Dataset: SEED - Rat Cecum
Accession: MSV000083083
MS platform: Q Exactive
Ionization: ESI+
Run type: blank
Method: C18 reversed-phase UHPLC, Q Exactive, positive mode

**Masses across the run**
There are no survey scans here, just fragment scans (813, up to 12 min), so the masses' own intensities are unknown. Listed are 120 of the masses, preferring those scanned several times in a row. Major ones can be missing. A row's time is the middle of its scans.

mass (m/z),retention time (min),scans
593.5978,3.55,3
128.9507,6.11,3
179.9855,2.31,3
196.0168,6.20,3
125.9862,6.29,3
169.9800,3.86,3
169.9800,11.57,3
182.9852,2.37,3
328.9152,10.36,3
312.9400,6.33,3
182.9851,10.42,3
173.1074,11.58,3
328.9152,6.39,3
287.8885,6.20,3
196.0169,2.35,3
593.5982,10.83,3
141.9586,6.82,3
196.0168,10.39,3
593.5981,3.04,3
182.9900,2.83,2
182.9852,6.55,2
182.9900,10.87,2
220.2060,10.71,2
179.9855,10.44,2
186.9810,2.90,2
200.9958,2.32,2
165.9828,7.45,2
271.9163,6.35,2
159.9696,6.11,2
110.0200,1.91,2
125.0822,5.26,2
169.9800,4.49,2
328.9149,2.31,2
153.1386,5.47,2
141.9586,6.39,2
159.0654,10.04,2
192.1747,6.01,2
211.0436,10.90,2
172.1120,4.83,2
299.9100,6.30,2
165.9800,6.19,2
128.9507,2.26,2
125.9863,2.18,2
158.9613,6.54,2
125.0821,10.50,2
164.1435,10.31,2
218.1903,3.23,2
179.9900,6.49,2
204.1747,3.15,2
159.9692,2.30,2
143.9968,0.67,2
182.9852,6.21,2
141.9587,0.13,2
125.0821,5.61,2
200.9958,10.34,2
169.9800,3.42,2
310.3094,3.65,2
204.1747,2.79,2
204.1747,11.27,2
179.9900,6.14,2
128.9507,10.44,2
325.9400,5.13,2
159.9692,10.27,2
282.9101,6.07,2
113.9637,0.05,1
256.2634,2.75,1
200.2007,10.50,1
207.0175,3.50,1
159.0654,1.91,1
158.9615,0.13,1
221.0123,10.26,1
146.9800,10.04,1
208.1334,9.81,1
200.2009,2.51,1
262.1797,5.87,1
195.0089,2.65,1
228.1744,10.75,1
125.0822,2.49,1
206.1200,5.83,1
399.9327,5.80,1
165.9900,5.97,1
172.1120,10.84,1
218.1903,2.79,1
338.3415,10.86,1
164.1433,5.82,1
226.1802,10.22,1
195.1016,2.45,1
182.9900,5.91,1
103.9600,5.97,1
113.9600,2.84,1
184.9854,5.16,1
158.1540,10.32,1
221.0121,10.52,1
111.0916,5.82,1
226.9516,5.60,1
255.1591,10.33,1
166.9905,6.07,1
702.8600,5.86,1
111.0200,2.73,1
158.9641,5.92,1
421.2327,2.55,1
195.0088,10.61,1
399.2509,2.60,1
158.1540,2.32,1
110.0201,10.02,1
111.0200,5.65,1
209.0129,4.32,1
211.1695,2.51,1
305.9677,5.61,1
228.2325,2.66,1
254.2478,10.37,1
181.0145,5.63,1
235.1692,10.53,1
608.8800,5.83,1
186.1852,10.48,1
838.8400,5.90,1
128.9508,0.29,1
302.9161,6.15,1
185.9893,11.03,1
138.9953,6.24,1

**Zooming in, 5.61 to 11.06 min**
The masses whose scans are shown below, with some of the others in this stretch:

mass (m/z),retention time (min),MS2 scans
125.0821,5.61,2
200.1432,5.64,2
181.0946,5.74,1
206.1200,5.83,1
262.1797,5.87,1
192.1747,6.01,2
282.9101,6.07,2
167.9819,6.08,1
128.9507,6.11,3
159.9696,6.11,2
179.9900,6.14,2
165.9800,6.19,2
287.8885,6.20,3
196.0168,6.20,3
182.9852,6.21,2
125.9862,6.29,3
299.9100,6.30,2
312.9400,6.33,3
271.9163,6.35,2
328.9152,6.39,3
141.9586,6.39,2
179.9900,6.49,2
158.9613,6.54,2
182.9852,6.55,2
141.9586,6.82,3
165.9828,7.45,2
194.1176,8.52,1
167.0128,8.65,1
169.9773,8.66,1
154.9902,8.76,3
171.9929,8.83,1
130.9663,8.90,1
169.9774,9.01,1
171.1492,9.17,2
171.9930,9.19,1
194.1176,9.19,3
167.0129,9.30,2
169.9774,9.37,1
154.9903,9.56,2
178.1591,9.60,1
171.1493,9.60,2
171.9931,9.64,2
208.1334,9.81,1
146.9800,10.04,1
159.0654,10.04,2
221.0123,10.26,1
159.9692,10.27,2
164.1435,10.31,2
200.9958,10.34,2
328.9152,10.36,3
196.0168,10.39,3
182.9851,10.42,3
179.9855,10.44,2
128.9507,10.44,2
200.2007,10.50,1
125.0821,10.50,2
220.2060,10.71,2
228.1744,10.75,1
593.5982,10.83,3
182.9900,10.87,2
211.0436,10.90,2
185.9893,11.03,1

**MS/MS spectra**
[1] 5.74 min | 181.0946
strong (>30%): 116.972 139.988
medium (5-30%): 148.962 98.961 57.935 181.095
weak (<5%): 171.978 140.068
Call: Best ion formula, uncertain: C7H14N2NaO2+. Some main peaks are unassigned, so the spectrum may be mixed.

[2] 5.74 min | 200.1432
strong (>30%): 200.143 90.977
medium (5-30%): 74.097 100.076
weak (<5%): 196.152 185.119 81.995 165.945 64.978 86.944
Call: No formula scored well. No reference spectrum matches.

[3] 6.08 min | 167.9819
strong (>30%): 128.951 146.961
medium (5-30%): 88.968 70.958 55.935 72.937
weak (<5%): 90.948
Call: Reads as inorganic or metal-containing ion. (p = 0.80)

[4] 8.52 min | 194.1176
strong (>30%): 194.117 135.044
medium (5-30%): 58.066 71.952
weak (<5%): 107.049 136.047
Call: [M]+ of C11H16NO2; a weak lead is (4-carboxyphenyl)methyl-trimethylazanium, C[N+](C)(C)Cc1ccc(C(=O)O)cc1 or something close to it. (p = 0.52).
Chance of each structure for C11H16NO2 [M]+:
  (4-carboxyphenyl)methyl-trimethylazanium, C[N+](C)(C)Cc1ccc(C(=O)O)cc1 44%
  (3-carboxyphenyl)methyl-trimethylazanium, C[N+](C)(C)Cc1cccc(C(=O)O)c1 6%
  something else 50%
Peaks:
  58.066 = C3H8N+
  135.044 = C8H7O2+
  194.117 = precursor

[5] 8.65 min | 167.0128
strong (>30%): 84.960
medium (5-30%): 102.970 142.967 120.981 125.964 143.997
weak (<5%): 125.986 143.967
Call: Reads as inorganic or metal-containing ion. (p = 0.80)

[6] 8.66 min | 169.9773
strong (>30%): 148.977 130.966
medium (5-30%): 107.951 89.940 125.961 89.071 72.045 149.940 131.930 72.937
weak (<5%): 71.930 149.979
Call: Reads as inorganic or metal-containing ion. (p = 0.80)

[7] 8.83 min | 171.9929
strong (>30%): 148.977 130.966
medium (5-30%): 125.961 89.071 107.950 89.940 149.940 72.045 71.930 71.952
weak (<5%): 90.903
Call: Reads as inorganic or metal-containing ion. (p = 0.80)

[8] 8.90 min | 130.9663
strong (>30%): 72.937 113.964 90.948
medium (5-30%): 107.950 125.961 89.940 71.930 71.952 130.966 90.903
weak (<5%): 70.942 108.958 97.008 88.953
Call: Reads as inorganic or metal-containing ion. (p = 0.80)

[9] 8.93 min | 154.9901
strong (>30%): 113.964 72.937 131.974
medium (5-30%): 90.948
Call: Reads as inorganic or metal-containing ion. (p = 0.80)

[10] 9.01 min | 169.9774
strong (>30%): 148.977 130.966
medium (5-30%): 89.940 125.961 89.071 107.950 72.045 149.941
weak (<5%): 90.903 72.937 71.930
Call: Reads as inorganic or metal-containing ion. (p = 0.80)

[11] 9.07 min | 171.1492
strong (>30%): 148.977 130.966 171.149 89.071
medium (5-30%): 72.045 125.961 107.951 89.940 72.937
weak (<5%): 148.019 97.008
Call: Best ion formula, uncertain: C9H19N2O+. Some main peaks are unassigned, so the spectrum may be mixed.

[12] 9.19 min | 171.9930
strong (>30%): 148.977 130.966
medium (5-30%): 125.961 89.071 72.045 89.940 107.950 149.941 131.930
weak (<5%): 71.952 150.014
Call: Reads as inorganic or metal-containing ion. (p = 0.80)

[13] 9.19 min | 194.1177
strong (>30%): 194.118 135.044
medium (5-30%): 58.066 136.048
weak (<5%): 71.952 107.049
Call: [M]+ of C11H16NO2; a weak lead is (4-carboxyphenyl)methyl-trimethylazanium, C[N+](C)(C)Cc1ccc(C(=O)O)cc1 or something close to it. (p = 0.52).
Chance of each structure for C11H16NO2 [M]+:
  (4-carboxyphenyl)methyl-trimethylazanium, C[N+](C)(C)Cc1ccc(C(=O)O)cc1 44%
  (3-carboxyphenyl)methyl-trimethylazanium, C[N+](C)(C)Cc1cccc(C(=O)O)c1 6%
  something else 50%
Peaks:
  58.066 = C3H8N+
  135.044 = C8H7O2+
  194.118 = precursor

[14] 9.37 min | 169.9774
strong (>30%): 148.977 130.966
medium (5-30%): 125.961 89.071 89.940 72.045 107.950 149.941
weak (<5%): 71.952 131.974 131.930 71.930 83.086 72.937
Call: Reads as inorganic or metal-containing ion. (p = 0.80)

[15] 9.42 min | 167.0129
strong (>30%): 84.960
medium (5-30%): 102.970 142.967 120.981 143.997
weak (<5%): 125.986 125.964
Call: Reads as inorganic or metal-containing ion. (p = 0.80)

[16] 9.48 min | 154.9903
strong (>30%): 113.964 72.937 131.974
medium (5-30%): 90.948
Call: Reads as inorganic or metal-containing ion. (p = 0.80)

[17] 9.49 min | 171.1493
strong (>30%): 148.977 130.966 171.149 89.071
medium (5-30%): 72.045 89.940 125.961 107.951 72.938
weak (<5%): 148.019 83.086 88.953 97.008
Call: Best ion formula, uncertain: C9H19N2O+. Some main peaks are unassigned, so the spectrum may be mixed.

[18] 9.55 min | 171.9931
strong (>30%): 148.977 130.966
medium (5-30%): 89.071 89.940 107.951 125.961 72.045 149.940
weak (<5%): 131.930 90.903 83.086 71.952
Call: Reads as inorganic or metal-containing ion. (p = 0.80)

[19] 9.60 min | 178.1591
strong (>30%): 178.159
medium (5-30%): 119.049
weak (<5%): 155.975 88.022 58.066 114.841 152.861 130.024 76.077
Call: Best ion formula, uncertain: C12H20N+.

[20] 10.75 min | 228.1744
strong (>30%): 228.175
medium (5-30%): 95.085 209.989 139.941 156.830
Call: Best ion formula, uncertain: C16H22N+.

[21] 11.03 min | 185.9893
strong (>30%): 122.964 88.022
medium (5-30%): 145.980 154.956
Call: Reads as inorganic or metal-containing ion. (p = 0.80)

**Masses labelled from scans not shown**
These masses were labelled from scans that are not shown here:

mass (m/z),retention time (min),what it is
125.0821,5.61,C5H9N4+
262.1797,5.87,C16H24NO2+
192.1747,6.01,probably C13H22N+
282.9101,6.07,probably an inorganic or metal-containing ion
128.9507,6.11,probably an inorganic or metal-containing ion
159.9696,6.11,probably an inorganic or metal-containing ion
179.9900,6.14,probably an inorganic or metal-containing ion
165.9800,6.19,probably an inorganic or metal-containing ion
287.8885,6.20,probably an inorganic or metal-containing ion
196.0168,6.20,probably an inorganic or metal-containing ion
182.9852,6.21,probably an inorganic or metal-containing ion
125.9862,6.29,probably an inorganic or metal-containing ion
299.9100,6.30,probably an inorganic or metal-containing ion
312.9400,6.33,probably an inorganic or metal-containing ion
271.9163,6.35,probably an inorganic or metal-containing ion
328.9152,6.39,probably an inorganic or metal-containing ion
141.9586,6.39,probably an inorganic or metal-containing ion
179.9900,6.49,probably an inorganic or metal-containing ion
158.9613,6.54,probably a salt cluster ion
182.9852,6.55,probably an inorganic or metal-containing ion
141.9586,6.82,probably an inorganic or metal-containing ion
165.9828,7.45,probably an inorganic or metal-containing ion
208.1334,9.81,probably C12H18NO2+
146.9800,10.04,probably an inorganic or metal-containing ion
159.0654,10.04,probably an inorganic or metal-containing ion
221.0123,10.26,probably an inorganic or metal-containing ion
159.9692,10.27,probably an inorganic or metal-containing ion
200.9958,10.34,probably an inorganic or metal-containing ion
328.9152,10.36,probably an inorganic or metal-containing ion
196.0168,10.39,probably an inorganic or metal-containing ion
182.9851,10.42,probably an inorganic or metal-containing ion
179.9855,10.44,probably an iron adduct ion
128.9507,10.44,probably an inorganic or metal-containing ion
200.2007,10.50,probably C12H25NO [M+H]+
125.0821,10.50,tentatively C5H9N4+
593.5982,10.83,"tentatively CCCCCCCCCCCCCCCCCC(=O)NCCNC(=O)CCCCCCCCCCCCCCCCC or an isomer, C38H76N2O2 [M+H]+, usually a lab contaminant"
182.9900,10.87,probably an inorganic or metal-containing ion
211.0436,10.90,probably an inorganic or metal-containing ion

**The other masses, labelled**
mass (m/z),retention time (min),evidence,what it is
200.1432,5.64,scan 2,unassigned
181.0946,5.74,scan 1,tentatively C7H14N2NaO2+ (the spectrum may be mixed)
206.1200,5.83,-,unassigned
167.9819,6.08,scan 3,probably an inorganic or metal-containing ion
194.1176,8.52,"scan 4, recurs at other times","tentatively (4-carboxyphenyl)methyl-trimethylazanium or an isomer, C11H16NO2 [M]+, usually a lab contaminant (perhaps background, or a peak's tail)"
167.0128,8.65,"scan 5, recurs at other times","probably an inorganic or metal-containing ion (perhaps background, or a peak's tail)"
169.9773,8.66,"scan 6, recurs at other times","probably an inorganic or metal-containing ion (perhaps background, or a peak's tail)"
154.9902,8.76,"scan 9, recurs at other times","probably an inorganic or metal-containing ion (perhaps background, or a peak's tail)"
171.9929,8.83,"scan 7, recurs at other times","probably an inorganic or metal-containing ion (perhaps background, or a peak's tail)"
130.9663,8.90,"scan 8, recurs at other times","probably an inorganic or metal-containing ion (perhaps background, or a peak's tail)"
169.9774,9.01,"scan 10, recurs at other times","probably an inorganic or metal-containing ion (perhaps background, or a peak's tail)"
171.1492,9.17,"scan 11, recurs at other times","tentatively C9H19N2O+ (the spectrum may be mixed) (perhaps background, or a peak's tail)"
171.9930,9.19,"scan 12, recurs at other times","probably an inorganic or metal-containing ion (perhaps background, or a peak's tail)"
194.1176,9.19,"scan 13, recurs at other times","tentatively (4-carboxyphenyl)methyl-trimethylazanium or an isomer, C11H16NO2 [M]+, usually a lab contaminant (perhaps background, or a peak's tail)"
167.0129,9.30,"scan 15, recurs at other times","probably an inorganic or metal-containing ion (perhaps background, or a peak's tail)"
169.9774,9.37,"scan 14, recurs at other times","probably an inorganic or metal-containing ion (perhaps background, or a peak's tail)"
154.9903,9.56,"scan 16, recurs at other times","probably an inorganic or metal-containing ion (perhaps background, or a peak's tail)"
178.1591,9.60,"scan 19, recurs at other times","tentatively C12H20N+ (perhaps background, or a peak's tail)"
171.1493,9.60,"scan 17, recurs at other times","tentatively C9H19N2O+ (the spectrum may be mixed) (perhaps background, or a peak's tail)"
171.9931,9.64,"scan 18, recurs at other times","probably an inorganic or metal-containing ion (perhaps background, or a peak's tail)"
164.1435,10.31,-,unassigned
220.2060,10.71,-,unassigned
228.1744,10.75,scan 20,tentatively C16H22N+
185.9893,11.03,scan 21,probably an inorganic or metal-containing ion